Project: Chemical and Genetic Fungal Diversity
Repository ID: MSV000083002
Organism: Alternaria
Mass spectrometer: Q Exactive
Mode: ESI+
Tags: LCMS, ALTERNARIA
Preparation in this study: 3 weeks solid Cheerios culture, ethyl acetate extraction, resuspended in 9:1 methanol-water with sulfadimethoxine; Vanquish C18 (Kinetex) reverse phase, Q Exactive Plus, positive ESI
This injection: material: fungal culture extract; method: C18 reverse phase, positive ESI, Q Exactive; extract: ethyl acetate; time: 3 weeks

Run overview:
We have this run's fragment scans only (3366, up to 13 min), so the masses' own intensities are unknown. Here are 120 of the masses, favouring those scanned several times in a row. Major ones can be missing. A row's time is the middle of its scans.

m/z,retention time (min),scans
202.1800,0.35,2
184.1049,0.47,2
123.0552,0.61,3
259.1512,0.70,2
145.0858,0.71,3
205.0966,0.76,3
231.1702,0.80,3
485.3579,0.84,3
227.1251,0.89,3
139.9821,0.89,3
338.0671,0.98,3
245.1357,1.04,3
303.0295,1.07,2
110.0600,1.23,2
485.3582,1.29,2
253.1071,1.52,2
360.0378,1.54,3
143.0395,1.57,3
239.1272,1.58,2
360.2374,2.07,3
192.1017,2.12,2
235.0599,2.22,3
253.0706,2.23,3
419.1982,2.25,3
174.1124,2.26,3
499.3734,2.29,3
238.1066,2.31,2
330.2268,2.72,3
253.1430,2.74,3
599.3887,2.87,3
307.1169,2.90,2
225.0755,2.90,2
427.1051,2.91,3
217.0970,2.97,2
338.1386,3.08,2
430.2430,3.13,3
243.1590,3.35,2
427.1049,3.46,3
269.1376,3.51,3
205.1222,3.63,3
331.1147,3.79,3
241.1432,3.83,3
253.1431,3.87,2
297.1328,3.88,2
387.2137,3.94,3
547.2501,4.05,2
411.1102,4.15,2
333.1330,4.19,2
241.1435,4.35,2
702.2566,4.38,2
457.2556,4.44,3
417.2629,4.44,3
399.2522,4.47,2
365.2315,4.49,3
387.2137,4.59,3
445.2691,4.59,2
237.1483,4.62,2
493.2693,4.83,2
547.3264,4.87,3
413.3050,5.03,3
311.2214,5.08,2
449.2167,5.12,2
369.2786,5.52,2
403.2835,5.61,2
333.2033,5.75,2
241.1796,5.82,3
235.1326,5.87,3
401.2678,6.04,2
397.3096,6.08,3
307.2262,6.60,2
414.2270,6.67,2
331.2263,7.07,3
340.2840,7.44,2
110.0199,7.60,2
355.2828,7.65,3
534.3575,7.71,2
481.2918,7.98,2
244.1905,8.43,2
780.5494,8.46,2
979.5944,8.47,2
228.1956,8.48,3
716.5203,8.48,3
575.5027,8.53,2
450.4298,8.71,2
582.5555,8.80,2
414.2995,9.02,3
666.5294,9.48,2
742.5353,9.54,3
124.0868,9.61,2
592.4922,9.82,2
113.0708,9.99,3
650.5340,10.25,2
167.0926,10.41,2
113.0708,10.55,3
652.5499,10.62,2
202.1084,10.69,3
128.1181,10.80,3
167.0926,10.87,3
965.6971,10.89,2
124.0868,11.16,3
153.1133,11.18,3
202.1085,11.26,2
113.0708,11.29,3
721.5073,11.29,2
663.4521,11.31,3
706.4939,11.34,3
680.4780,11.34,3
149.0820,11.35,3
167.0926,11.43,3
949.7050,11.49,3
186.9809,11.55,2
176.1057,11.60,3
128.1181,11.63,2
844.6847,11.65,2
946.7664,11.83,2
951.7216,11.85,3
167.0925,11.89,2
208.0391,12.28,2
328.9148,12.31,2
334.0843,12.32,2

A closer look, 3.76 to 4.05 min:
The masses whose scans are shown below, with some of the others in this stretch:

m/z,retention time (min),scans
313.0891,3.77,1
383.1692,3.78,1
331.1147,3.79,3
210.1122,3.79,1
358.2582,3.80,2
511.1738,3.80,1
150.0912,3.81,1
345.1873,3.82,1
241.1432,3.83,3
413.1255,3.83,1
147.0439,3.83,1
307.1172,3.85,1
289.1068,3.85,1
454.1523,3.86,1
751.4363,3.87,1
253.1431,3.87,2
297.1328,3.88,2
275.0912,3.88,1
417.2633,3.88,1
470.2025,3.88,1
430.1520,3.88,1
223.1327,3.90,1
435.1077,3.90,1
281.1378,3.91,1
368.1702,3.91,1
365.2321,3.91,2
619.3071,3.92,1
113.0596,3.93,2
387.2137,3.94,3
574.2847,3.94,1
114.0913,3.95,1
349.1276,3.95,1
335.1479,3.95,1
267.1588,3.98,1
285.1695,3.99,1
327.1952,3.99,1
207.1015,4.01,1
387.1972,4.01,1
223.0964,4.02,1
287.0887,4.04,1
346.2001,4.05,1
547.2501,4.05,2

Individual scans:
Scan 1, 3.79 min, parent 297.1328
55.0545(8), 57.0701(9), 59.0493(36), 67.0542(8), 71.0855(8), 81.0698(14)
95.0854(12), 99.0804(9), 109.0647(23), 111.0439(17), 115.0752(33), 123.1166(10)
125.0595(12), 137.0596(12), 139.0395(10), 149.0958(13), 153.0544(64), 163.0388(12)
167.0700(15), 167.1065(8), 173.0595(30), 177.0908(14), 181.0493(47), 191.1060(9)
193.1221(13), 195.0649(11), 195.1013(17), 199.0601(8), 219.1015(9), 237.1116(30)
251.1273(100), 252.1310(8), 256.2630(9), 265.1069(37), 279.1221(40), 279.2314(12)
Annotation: C15H21O6+; most likely C15H20O6 as [M+H]+. No structure assigned.
Peaks:
- 279.1221 C15H19O5+ (H2O lost)
- 265.1069 C14H17O5+ (CH4O lost)
- 251.1273 C14H19O4+ (CH2O2 lost)
- 237.1116 C13H17O4+ (C2H4O2 lost)
- 219.1015 C13H15O3+ (C2H6O3 lost)
- 199.0601 C9H11O5+ (C6H10O lost)
- 195.1013 C11H15O3+ (C4H6O3 lost)
- 195.0649 C10H11O4+ (C5H10O2 lost)
- 193.1221 C12H17O2+ (C3H4O4 lost)
- 191.1060 C12H15O2+ (C3H6O4 lost)
- 181.0493 C9H9O4+ (C6H12O2 lost)
- 177.0908 C11H13O2+ (C4H8O4 lost)
- 167.1065 C10H15O2+ (C5H6O4 lost)
- 167.0700 C9H11O3+ (C6H10O3 lost)
- 163.0388 C9H7O3+ (C6H14O3 lost)
- 153.0544 C8H9O3+ (C7H12O3 lost)
- 149.0958 C10H13O+ (C5H8O5 lost)
- 139.0395 C7H7O3+ (C8H14O3 lost)
- 137.0596 C8H9O2+ (C7H12O4 lost)
- 125.0595 C7H9O2+ (C8H12O4 lost)
- 123.1166 C9H15+ (C6H6O6 lost)
- 115.0752 C6H11O2+ (C9H10O4 lost)
- 111.0439 C6H7O2+ (C9H14O4 lost)
- 109.0647 C7H9O+ (C8H12O5 lost)
- 99.0804 C6H11O+ (C9H10O5 lost)
- 95.0854 C7H11+
- 81.0698 C6H9+
- 71.0855 C5H11+
- 67.0542 C5H7+
- 59.0493 C3H7O+
- 57.0701 C4H9+
- 55.0545 C4H7+

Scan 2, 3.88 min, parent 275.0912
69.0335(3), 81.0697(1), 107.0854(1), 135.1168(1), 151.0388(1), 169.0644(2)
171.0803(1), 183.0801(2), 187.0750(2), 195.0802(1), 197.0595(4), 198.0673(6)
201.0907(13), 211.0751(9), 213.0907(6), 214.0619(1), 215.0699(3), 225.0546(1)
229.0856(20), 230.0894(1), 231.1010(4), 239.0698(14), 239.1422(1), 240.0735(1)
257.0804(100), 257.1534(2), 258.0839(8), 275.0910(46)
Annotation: C15H15O5+; most likely C15H14O5 as [M+H]+. No structure assigned. Class: Benzopyrans.
Peaks:
- 275.0910 C15H15O5+ (precursor)
- 257.0804 C15H13O4+ (H2O lost)
- 239.0698 C15H11O3+ (2 H2O lost)
- 231.1010 C14H15O3+ (CO2 lost)
- 229.0856 C14H13O3+ (CH2O2 lost)
- 213.0907 C14H13O2+ (CH2O3 lost)
- 211.0751 C14H11O2+ (CH2O2 + H2O lost)
- 201.0907 C13H13O2+ (C2H2O3 lost)
Ranked candidates:
- Altenuene, COc1cc(O)c2c(c1)C1=CC(O)C(O)CC1(C)OC2=O as [M+H-H2O]+: 6%
- (R)Semivioxanthin, COc1cc(O)c2c(O)c3c(cc2c1)CC(C)OC3=O as [M+H]+: 5%
- COc1cc(O)c2c(c1)C1=CC(=O)CCC1(C)OC2=O as [M+H]+ (in silico): 3%
- something else: 86%

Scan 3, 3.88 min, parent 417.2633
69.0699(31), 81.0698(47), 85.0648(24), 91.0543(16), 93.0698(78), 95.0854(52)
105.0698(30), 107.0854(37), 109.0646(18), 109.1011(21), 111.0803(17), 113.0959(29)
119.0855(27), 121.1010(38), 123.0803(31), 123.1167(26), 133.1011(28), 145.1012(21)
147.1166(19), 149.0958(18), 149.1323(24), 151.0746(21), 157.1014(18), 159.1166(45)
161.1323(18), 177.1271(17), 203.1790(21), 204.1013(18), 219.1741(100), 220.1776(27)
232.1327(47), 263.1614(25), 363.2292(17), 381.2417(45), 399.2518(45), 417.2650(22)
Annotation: Ion formula probably C25H37O5+.
Peaks:
- 417.2650 C25H37O5+ (precursor)
- 399.2518 C25H35O4+ (H2O lost)
- 381.2417 C25H33O3+ (2 H2O lost)
- 219.1741 C15H23O+ (C10H14O4 lost)
- 203.1790 C15H23+
- 177.1271 C12H17O+
- 161.1323 C12H17+
- 159.1166 C12H15+
- 157.1014 C12H13+
- 151.0746 C9H11O2+
- 149.1323 C11H17+
- 149.0958 C10H13O+
- 147.1166 C11H15+
- 145.1012 C11H13+
- 133.1011 C10H13+
- 123.1167 C9H15+
- 123.0803 C8H11O+
- 119.0855 C9H11+
- 113.0959 C7H13O+
- 111.0803 C7H11O+
- 109.1011 C8H13+
- 109.0646 C7H9O+
- 107.0854 C8H11+
- 105.0698 C8H9+
- 95.0854 C7H11+
- 93.0698 C7H9+
- 91.0543 C7H7+
- 85.0648 C5H9O+
- 81.0698 C6H9+
- 69.0699 C5H9+

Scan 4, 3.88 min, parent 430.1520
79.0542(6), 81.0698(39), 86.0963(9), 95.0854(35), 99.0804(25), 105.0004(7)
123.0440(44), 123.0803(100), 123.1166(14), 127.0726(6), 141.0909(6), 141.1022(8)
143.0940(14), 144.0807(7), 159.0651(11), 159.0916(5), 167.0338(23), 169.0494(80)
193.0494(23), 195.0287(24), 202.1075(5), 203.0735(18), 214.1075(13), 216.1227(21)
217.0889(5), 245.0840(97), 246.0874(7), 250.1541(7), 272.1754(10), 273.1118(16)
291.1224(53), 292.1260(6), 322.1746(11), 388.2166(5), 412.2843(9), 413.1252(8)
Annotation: Composition C19H28NO8S+; not identified further. Class: Macrolides and analogues.
Peaks:
- 413.1252 C19H25O8S+ (NH3 lost)
- 291.1224 C16H19O5+ (C3H9NO3S lost)
- 273.1118 C16H17O4+
- 245.0840 C11H17O4S+ (C8H11NO4 lost)
- 217.0889 C10H17O3S+
- 216.1227 C10H18NO4+
- 214.1075 C10H16NO4+
- 203.0735 C9H15O3S+
- 202.1075 C9H16NO4+
- 195.0287 C9H7O5+
- 193.0494 C10H9O4+
- 169.0494 C8H9O4+
- 167.0338 C8H7O4+
- 159.0651 C7H11O4+
- 141.0909 C8H13O2+
- 123.1166 C9H15+
- 123.0803 C8H11O+
- 123.0440 C7H7O2+
- 105.0004 C3H5O2S+
- 99.0804 C6H11O+
- 95.0854 C7H11+
- 81.0698 C6H9+
- 79.0542 C6H7+

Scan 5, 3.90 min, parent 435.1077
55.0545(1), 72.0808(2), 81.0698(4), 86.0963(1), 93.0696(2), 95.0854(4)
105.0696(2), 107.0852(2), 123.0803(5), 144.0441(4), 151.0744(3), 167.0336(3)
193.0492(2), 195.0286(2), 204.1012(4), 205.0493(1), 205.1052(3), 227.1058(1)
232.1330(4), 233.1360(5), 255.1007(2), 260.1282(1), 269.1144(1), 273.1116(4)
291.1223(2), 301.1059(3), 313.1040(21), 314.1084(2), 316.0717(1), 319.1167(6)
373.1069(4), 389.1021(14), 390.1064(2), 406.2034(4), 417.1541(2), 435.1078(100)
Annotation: [M+Na]+ of C19H24O8S; a weak lead is Sumalarin C, CC1CCCC(SCC(O)C(=O)O)CC(=O)c2c(O)cc(O)cc2CC(=O)O1 or something close to it.
Peaks:
- 435.1078 C19H24NaO8S+ (precursor)
- 389.1021 C18H22NaO6S+ (CH2O2 lost)
- 373.1069 C18H22NaO5S+ (CH2O3 lost)
- 319.1167 C17H19O6+ (C2H5NaO2S lost)
- 313.1040 C16H18NaO5+ (C3H6O3S lost)
- 301.1059 C17H17O5+
- 291.1223 C16H19O5+ (C3H5NaO3S lost)
- 273.1116 C16H17O4+ (C3H7NaO4S lost)
- 269.1144 C15H18NaO3+ (C4H6O5S lost)
- 255.1007 C16H15O3+
- 233.1360 C15H21S+
- 227.1058 C15H15O2+
- 205.1052 C13H17S+
- 205.0493 C11H9O4+
- 195.0286 C9H7O5+
- 193.0492 C10H9O4+
- 167.0336 C8H7O4+
- 151.0744 C9H11O2+
- 123.0803 C8H11O+
- 107.0852 C8H11+
- 105.0696 C8H9+
- 95.0854 C7H11+
- 93.0696 C7H9+
- 81.0698 C6H9+
- 55.0545 C4H7+
Ranked candidates for C19H24O8S [M+Na]+:
- Sumalarin C, CC1CCCC(SCC(O)C(=O)O)CC(=O)c2c(O)cc(O)cc2CC(=O)O1: 22%
- something else: 78%

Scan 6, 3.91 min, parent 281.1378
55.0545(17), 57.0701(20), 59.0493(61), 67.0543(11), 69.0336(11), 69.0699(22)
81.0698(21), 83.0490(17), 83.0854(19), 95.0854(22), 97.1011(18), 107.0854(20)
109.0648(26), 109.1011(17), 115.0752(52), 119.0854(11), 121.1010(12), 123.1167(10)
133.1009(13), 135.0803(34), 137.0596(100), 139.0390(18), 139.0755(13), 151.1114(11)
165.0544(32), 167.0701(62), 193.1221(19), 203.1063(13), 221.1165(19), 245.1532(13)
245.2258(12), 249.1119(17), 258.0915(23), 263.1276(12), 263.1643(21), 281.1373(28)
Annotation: C15H21O5+; most likely C15H20O5 as [M+H]+. No structure assigned.
Peaks:
- 281.1373 C15H21O5+ (precursor)
- 263.1276 C15H19O4+ (H2O lost)
- 249.1119 C14H17O4+ (CH4O lost)
- 221.1165 C13H17O3+ (C2H4O2 lost)
- 203.1063 C13H15O2+ (C2H6O3 lost)
- 193.1221 C12H17O2+ (C3H4O3 lost)
- 167.0701 C9H11O3+ (C6H10O2 lost)
- 165.0544 C9H9O3+ (C6H12O2 lost)
- 151.1114 C10H15O+ (C5H6O4 lost)
- 139.0755 C8H11O2+ (C7H10O3 lost)
- 139.0390 C7H7O3+ (C8H14O2 lost)
- 137.0596 C8H9O2+ (C7H12O3 lost)
- 135.0803 C9H11O+ (C6H10O4 lost)
- 133.1009 C10H13+ (C5H8O5 lost)
- 123.1167 C9H15+ (C6H6O5 lost)
- 119.0854 C9H11+ (C6H10O5 lost)
- 115.0752 C6H11O2+ (C9H10O3 lost)
- 109.1011 C8H13+ (C7H8O5 lost)
- 109.0648 C7H9O+ (C8H12O4 lost)
- 107.0854 C8H11+ (C7H10O5 lost)
- 97.1011 C7H13+ (C8H8O5 lost)
- 95.0854 C7H11+ (C8H10O5 lost)
- 83.0854 C6H11+ (C9H10O5 lost)
- 83.0490 C5H7O+ (C10H14O4 lost)
- 81.0698 C6H9+
- 69.0699 C5H9+
- 69.0336 C4H5O+
- 67.0543 C5H7+
- 59.0493 C3H7O+
- 57.0701 C4H9+
- 55.0545 C4H7+

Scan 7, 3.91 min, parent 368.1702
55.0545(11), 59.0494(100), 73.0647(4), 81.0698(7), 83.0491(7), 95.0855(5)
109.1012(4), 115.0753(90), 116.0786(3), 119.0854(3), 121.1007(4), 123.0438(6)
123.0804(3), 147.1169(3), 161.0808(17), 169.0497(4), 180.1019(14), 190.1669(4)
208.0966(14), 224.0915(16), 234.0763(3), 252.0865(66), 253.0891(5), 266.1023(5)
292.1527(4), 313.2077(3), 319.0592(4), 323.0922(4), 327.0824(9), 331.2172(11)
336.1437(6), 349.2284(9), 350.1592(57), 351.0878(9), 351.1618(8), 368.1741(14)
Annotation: Ion formula probably C18H26NO7+.
Peaks:
- 368.1741 C18H26NO7+ (precursor)
- 350.1592 C18H24NO6+ (H2O lost)
- 336.1437 C17H22NO6+ (CH4O lost)
- 266.1023 C13H16NO5+ (C5H10O2 lost)
- 252.0865 C12H14NO5+ (C6H12O2 lost)
- 224.0915 C11H14NO4+ (C7H12O3 lost)
- 208.0966 C11H14NO3+ (C7H12O4 lost)
- 180.1019 C10H14NO2+ (C8H12O5 lost)
- 161.0808 C7H13O4+
- 123.0438 C7H7O2+
- 115.0753 C6H11O2+
- 95.0855 C7H11+
- 83.0491 C5H7O+
- 81.0698 C6H9+
- 59.0494 C3H7O+
- 55.0545 C4H7+

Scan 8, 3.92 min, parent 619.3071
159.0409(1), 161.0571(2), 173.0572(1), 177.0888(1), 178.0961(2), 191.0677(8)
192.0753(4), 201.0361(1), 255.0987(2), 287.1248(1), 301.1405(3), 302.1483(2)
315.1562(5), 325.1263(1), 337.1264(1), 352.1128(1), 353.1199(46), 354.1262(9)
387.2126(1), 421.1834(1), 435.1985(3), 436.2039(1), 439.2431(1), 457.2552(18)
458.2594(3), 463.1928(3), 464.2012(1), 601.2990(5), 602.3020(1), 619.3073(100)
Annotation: C31H48NaO11+; most likely C31H48O11 as [M+Na]+. No structure assigned.
Peaks:
- 619.3073 C31H48NaO11+ (precursor)
- 601.2990 C31H46NaO10+ (H2O lost)
- 463.1928 C22H32NaO9+ (C9H16O2 lost)
- 457.2552 C25H38NaO6+ (C6H10O5 lost)
- 435.1985 C21H32NaO8+ (C10H16O3 lost)
- 353.1199 C15H22NaO8+
- 315.1562 C17H24NaO4+
- 301.1405 C16H22NaO4+
- 255.0987 C14H16NaO3+
- 191.0677 C9H12NaO3+

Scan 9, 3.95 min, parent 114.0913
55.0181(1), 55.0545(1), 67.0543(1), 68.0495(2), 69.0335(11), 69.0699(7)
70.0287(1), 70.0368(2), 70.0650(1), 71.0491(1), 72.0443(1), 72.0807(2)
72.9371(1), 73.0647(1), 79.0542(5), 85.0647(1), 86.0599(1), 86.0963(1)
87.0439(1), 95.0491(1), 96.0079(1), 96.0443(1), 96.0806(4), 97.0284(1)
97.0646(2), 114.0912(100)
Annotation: Composition C6H12NO+; not identified further.
Peaks:
- 114.0912 C6H12NO+ (precursor)
- 97.0646 C6H9O+ (NH3 lost)
- 96.0806 C6H10N+ (H2O lost)
- 86.0963 C5H12N+ (CO lost)
- 86.0599 C4H8NO+ (C2H4 lost)
- 85.0647 C5H9O+ (CH3N lost)
- 79.0542 C6H7+ (H2O + NH3 lost)
- 73.0647 C4H9O+ (C2H3N lost)
- 72.0807 C4H10N+ (C2H2O lost)
- 72.0443 C3H6NO+ (C3H6 lost)
- 71.0491 C4H7O+ (C2H5N lost)
- 70.0650 C4H8N+ (C2H4O lost)
- 70.0287 C3H4NO+ (C3H8 lost)
- 69.0699 C5H9+ (CH3NO lost)
- 69.0335 C4H5O+ (C2H7N lost)
- 68.0495 C4H6N+ (C2H6O lost)
- 67.0543 C5H7+ (CH5NO lost)
- 55.0545 C4H7+ (C2H5NO lost)
- 55.0181 C3H3O+ (C3H9N lost)

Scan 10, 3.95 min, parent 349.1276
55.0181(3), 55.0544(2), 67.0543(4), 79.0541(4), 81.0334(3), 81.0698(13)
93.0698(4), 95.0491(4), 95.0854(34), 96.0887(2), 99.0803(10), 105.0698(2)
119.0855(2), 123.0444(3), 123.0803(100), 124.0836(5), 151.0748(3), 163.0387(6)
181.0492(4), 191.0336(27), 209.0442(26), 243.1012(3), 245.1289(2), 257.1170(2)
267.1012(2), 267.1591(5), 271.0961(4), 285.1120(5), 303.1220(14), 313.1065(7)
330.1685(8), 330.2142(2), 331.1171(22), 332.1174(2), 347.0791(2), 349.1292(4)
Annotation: Composition C18H21O7+; not identified further.
Peaks:
- 349.1292 C18H21O7+ (precursor)
- 331.1171 C18H19O6+ (H2O lost)
- 313.1065 C18H17O5+ (2 H2O lost)
- 303.1220 C17H19O5+ (CH2O2 lost)
- 285.1120 C17H17O4+ (CH2O2 + H2O lost)
- 209.0442 C10H9O5+ (C8H12O2 lost)
- 191.0336 C10H7O4+ (C8H14O3 lost)
- 163.0387 C9H7O3+ (C9H14O4 lost)
- 123.0803 C8H11O+
- 99.0803 C6H11O+
- 95.0854 C7H11+
- 95.0491 C6H7O+
- 81.0698 C6H9+
- 67.0543 C5H7+

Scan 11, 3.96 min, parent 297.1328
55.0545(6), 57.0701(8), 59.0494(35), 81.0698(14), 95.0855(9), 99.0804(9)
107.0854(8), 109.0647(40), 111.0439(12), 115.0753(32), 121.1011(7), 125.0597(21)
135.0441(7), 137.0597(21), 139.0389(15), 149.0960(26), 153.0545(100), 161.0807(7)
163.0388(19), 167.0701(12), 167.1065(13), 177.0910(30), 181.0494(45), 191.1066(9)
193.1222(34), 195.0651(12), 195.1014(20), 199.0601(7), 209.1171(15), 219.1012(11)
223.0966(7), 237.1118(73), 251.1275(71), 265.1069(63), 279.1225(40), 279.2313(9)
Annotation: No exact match. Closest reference: methyl 2-ethyl-4-[(3R,4R,5S)-5-hydroxy-4,5-dimethyl-2-oxooxolan-3-yl]-2-methyl-3-oxobutanoate, CCC(C)(C(=O)CC1C(=O)OC(C)(O)C1C)C(=O)OC ([M+H-H2O]+ 269.1384), shifted by +27.9949 (+CO). 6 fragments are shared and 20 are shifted. That gives C15H21O6+. The scaffold is a hypothesis.
Peaks:
- 279.1225 C15H19O5+ (H2O lost)
- 265.1069 C14H17O5+ (CH4O lost)
- 251.1275 C14H19O4+ (CH2O2 lost)
- 237.1118 C13H17O4+ (C2H4O2 lost)
- 219.1012 C13H15O3+ (C2H6O3 lost)
- 209.1171 C12H17O3+ (C3H4O3 lost)
- 199.0601 C9H11O5+ (C6H10O lost)
- 195.1014 C11H15O3+ (C4H6O3 lost)
- 195.0651 C10H11O4+ (C5H10O2 lost)
- 193.1222 C12H17O2+ (C3H4O4 lost)
- 191.1066 C12H15O2+ (C3H6O4 lost)
- 181.0494 C9H9O4+ (C6H12O2 lost)
- 177.0910 C11H13O2+ (C4H8O4 lost)
- 167.1065 C10H15O2+ (C5H6O4 lost)
- 167.0701 C9H11O3+ (C6H10O3 lost)
- 161.0807 C7H13O4+ (C8H8O2 lost)
- 153.0545 C8H9O3+ (C7H12O3 lost)
- 149.0960 C10H13O+ (C5H8O5 lost)
- 139.0389 C7H7O3+ (C8H14O3 lost)
- 137.0597 C8H9O2+ (C7H12O4 lost)
- 125.0597 C7H9O2+ (C8H12O4 lost)
- 115.0753 C6H11O2+ (C9H10O4 lost)
- 111.0439 C6H7O2+ (C9H14O4 lost)
- 109.0647 C7H9O+ (C8H12O5 lost)
- 57.0701 C4H9+

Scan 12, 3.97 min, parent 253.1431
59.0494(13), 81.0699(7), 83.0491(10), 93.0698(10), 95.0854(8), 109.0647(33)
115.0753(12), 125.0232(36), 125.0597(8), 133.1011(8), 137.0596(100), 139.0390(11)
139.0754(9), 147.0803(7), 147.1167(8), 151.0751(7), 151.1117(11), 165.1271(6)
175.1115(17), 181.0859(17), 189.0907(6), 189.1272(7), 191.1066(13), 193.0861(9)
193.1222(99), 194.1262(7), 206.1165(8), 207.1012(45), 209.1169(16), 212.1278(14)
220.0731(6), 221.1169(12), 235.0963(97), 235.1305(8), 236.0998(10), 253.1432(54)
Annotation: Composition C14H21O4+; not identified further.
Peaks:
- 253.1432 C14H21O4+ (precursor)
- 221.1169 C13H17O3+ (CH4O lost)
- 209.1169 C12H17O3+ (C2H4O lost)
- 207.1012 C12H15O3+ (C2H6O lost)
- 193.1222 C12H17O2+ (C2H4O2 lost)
- 193.0861 C11H13O3+ (C3H8O lost)
- 191.1066 C12H15O2+ (C2H6O2 lost)
- 189.1272 C13H17O+ (CH2O2 + H2O lost)
- 189.0907 C12H13O2+
- 181.0859 C10H13O3+ (C4H8O lost)
- 175.1115 C12H15O+ (C2H6O3 lost)
- 165.1271 C11H17O+ (C3H4O3 lost)
- 151.1117 C10H15O+ (C4H6O3 lost)
- 151.0751 C9H11O2+ (C5H10O2 lost)
- 147.1167 C11H15+ (C3H6O4 lost)
- 147.0803 C10H11O+ (C4H10O3 lost)
- 139.0754 C8H11O2+ (C6H10O2 lost)
- 139.0390 C7H7O3+ (C7H14O lost)
- 137.0596 C8H9O2+ (C6H12O2 lost)
- 133.1011 C10H13+ (C4H8O4 lost)
- 125.0597 C7H9O2+ (C7H12O2 lost)
- 125.0232 C6H5O3+ (C8H16O lost)
- 115.0753 C6H11O2+ (C8H10O2 lost)
- 109.0647 C7H9O+ (C7H12O3 lost)
- 95.0854 C7H11+ (C7H10O4 lost)
- 93.0698 C7H9+ (C7H12O4 lost)
- 83.0491 C5H7O+ (C9H14O3 lost)
- 81.0699 C6H9+ (C8H12O4 lost)
- 59.0494 C3H7O+ (C11H14O3 lost)

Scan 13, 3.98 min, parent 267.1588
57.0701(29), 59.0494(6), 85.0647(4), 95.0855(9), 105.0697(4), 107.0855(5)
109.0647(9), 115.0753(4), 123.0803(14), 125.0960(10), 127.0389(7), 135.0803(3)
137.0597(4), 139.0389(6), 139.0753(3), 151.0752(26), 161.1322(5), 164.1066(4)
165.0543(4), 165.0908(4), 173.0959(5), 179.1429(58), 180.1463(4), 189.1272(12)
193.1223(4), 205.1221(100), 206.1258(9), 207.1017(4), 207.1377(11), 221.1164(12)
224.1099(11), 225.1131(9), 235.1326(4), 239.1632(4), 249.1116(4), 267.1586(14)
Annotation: Composition C15H23O4+; not identified further.
Peaks:
- 267.1586 C15H23O4+ (precursor)
- 221.1164 C13H17O3+ (C2H6O lost)
- 207.1377 C13H19O2+ (C2H4O2 lost)
- 205.1221 C13H17O2+ (C2H6O2 lost)
- 189.1272 C13H17O+ (C2H6O3 lost)
- 179.1429 C12H19O+ (C3H4O3 lost)
- 173.0959 C12H13O+
- 161.1322 C12H17+ (C3H6O4 lost)
- 151.0752 C9H11O2+ (C6H12O2 lost)
- 139.0389 C7H7O3+ (C8H16O lost)
- 137.0597 C8H9O2+ (C7H14O2 lost)
- 127.0389 C6H7O3+ (C9H16O lost)
- 125.0960 C8H13O+ (C7H10O3 lost)
- 123.0803 C8H11O+ (C7H12O3 lost)
- 109.0647 C7H9O+ (C8H14O3 lost)
- 107.0855 C8H11+ (C7H12O4 lost)
- 95.0855 C7H11+ (C8H12O4 lost)
- 85.0647 C5H9O+ (C10H14O3 lost)
- 59.0494 C3H7O+
- 57.0701 C4H9+

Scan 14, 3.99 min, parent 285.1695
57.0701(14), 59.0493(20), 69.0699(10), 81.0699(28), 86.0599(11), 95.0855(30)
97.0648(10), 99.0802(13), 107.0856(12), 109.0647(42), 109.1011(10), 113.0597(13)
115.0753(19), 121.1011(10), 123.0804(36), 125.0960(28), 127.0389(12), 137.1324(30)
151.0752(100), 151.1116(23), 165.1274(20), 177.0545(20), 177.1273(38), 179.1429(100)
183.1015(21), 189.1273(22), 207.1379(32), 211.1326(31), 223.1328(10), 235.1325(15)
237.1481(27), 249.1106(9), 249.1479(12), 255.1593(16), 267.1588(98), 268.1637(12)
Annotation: Composition C15H25O5+; not identified further.
Peaks:
- 267.1588 C15H23O4+ (H2O lost)
- 255.1593 C14H23O4+ (CH2O lost)
- 249.1479 C15H21O3+ (2 H2O lost)
- 237.1481 C14H21O3+ (CH4O2 lost)
- 235.1325 C14H19O3+
- 223.1328 C13H19O3+ (C2H6O2 lost)
- 211.1326 C12H19O3+ (C3H6O2 lost)
- 207.1379 C13H19O2+ (C2H6O3 lost)
- 189.1273 C13H17O+
- 183.1015 C10H15O3+ (C5H10O2 lost)
- 179.1429 C12H19O+ (C3H6O4 lost)
- 177.1273 C12H17O+ (C3H8O4 lost)
- 165.1274 C11H17O+ (C4H8O4 lost)
- 151.1116 C10H15O+ (C5H10O4 lost)
- 151.0752 C9H11O2+ (C6H14O3 lost)
- 137.1324 C10H17+ (C5H8O5 lost)
- 127.0389 C6H7O3+ (C9H18O2 lost)
- 125.0960 C8H13O+ (C7H12O4 lost)
- 123.0804 C8H11O+ (C7H14O4 lost)
- 115.0753 C6H11O2+ (C9H14O3 lost)
- 113.0597 C6H9O2+ (C9H16O3 lost)
- 109.1011 C8H13+ (C7H12O5 lost)
- 109.0647 C7H9O+ (C8H16O4 lost)
- 107.0856 C8H11+ (C7H14O5 lost)
- 99.0802 C6H11O+ (C9H14O4 lost)
- 97.0648 C6H9O+ (C9H16O4 lost)
- 95.0855 C7H11+ (C8H14O5 lost)
- 81.0699 C6H9+
- 69.0699 C5H9+
- 59.0493 C3H7O+
- 57.0701 C4H9+

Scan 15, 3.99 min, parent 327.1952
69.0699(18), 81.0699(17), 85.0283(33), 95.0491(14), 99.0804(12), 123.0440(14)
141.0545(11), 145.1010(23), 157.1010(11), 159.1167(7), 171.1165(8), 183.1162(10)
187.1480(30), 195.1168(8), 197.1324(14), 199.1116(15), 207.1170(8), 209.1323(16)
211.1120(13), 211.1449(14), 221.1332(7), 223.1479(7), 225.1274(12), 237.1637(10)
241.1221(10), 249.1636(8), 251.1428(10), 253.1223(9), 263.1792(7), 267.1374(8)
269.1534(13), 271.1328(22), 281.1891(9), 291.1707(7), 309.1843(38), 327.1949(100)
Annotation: Composition C21H27O3+; not identified further.
Peaks:
- 327.1949 C21H27O3+ (precursor)
- 309.1843 C21H25O2+ (H2O lost)
- 281.1891 C20H25O+ (CH2O2 lost)
- 271.1328 C17H19O3+ (C4H8 lost)
- 269.1534 C18H21O2+ (C3H6O lost)
- 267.1374 C18H19O2+ (C3H8O lost)
- 263.1792 C20H23+ (CH2O2 + H2O lost)
- 253.1223 C17H17O2+ (C4H10O lost)
- 251.1428 C18H19O+ (C3H8O2 lost)
- 249.1636 C19H21+ (C2H6O3 lost)
- 241.1221 C16H17O2+ (C5H10O lost)
- 237.1637 C18H21+ (C3H6O3 lost)
- 225.1274 C16H17O+ (C5H10O2 lost)
- 223.1479 C17H19+ (C4H8O3 lost)
- 221.1332 C17H17+ (C4H10O3 lost)
- 211.1120 C15H15O+ (C6H12O2 lost)
- 209.1323 C16H17+ (C5H10O3 lost)
- 207.1170 C16H15+ (C5H12O3 lost)
- 199.1116 C14H15O+ (C7H12O2 lost)
- 197.1324 C15H17+ (C6H10O3 lost)
- 195.1168 C15H15+ (C6H12O3 lost)
- 187.1480 C14H19+ (C7H8O3 lost)
- 183.1162 C14H15+ (C7H12O3 lost)
- 171.1165 C13H15+ (C8H12O3 lost)
- 159.1167 C12H15+ (C9H12O3 lost)
- 157.1010 C12H13+ (C9H14O3 lost)
- 145.1010 C11H13+ (C10H14O3 lost)
- 141.0545 C7H9O3+ (C14H18 lost)
- 123.0440 C7H7O2+
- 99.0804 C6H11O+
- 95.0491 C6H7O+
- 85.0283 C4H5O2+
- 81.0699 C6H9+
- 69.0699 C5H9+

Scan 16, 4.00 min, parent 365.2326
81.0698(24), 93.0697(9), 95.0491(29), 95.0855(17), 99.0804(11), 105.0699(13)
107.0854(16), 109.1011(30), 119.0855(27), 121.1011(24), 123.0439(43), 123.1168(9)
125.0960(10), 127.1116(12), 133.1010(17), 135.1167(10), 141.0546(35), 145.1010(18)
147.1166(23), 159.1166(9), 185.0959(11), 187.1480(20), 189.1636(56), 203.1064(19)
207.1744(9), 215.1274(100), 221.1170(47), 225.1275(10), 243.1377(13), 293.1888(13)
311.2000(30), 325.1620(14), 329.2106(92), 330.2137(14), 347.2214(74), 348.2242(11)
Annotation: Composition C21H33O5+; not identified further.
Peaks:
- 347.2214 C21H31O4+ (H2O lost)
- 329.2106 C21H29O3+ (2 H2O lost)
- 311.2000 C21H27O2+ (3 H2O lost)
- 293.1888 C21H25O+
- 221.1170 C13H17O3+ (C8H16O2 lost)
- 215.1274 C11H19O4+ (C10H14O lost)
- 207.1744 C14H23O+ (C7H10O4 lost)
- 203.1064 C13H15O2+ (C8H18O3 lost)
- 189.1636 C14H21+ (C7H12O5 lost)
- 187.1480 C14H19+ (C7H14O5 lost)
- 185.0959 C13H13O+
- 159.1166 C12H15+
- 147.1166 C11H15+
- 145.1010 C11H13+
- 141.0546 C7H9O3+
- 135.1167 C10H15+
- 133.1010 C10H13+
- 127.1116 C8H15O+
- 125.0960 C8H13O+
- 123.1168 C9H15+
- 123.0439 C7H7O2+
- 119.0855 C9H11+
- 109.1011 C8H13+
- 107.0854 C8H11+
- 105.0699 C8H9+
- 99.0804 C6H11O+
- 95.0855 C7H11+
- 95.0491 C6H7O+
- 93.0697 C7H9+
- 81.0698 C6H9+

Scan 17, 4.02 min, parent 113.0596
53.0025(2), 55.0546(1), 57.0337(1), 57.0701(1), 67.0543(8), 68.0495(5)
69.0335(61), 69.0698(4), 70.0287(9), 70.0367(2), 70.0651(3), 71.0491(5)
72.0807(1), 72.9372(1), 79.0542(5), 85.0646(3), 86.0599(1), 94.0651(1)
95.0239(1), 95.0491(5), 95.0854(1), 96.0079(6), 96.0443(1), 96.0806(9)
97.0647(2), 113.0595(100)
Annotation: Composition C6H9O2+; not identified further.
Peaks:
- 113.0595 C6H9O2+ (precursor)
- 95.0491 C6H7O+ (H2O lost)
- 85.0646 C5H9O+ (CO lost)
- 71.0491 C4H7O+ (C2H2O lost)
- 69.0698 C5H9+ (CO2 lost)
- 69.0335 C4H5O+ (C2H4O lost)
- 67.0543 C5H7+ (CH2O2 lost)
Ranked candidates for C6H10O3 [M+H-H2O]+:
- (Hydroxyethyl)methacrylate, C=C(C)C(=O)OCCO: 39%
- something else: 61%

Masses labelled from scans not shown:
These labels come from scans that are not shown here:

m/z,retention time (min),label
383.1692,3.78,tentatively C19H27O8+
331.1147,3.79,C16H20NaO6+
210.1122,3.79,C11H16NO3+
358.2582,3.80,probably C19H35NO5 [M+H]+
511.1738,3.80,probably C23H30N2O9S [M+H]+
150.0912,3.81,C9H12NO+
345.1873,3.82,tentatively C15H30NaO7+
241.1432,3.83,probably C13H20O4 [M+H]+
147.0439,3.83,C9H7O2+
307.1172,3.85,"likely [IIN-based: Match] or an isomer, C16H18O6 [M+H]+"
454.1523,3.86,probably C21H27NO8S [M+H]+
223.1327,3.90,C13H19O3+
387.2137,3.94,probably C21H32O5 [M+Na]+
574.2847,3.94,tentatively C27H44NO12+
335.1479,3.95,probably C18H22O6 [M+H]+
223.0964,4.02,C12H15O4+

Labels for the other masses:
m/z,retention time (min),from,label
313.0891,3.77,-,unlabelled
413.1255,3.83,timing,probably [M+H]+ of the molecule that gives 435.1077 (tentatively Sumalarin C or an isomer)
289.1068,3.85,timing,probably [M+H-H2O]+ of the molecule that gives 307.1172 (likely [IIN-based: Match] or an isomer)
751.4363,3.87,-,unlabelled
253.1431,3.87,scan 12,C14H21O4+
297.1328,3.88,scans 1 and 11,probably C15H20O6 [M+H]+
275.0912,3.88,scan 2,probably C15H14O5 [M+H]+
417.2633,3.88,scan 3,tentatively C25H37O5+
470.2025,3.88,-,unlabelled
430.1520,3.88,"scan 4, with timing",probably [M+NH4]+ of the molecule that gives 435.1077 (tentatively Sumalarin C or an isomer)
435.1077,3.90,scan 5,"tentatively Sumalarin C or an isomer, C19H24O8S [M+Na]+"
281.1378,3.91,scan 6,probably C15H20O5 [M+H]+
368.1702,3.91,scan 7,tentatively C18H26NO7+
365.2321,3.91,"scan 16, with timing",probably [M+H]+ of the molecule that gives 387.2137 (C21H32O5)
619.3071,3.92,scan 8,probably C31H48O11 [M+Na]+
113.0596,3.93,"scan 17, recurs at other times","C6H9O2+ (perhaps background, or a peak's tail)"
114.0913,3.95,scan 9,C6H12NO+
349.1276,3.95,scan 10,C18H21O7+
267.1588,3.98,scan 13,C15H23O4+
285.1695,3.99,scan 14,C15H25O5+
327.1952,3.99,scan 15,C21H27O3+
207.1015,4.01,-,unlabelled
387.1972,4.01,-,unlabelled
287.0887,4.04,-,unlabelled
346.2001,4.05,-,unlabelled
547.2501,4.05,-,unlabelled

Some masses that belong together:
- At 3.85 min, 2 masses probably come from one molecule, likely [IIN-based: Match] or an isomer (C16H18O6): 307.1172 [M+H]+ and 289.1068 [M+H-H2O]+.
- At 3.90 min, 3 masses probably come from one molecule, tentatively Sumalarin C or an isomer (C19H24O8S): 435.1077 [M+Na]+, 413.1255 [M+H]+ and 430.1520 [M+NH4]+.
- At 3.94 min, 2 masses probably come from one molecule, C21H32O5: 387.2137 [M+Na]+ and 365.2321 [M+H]+.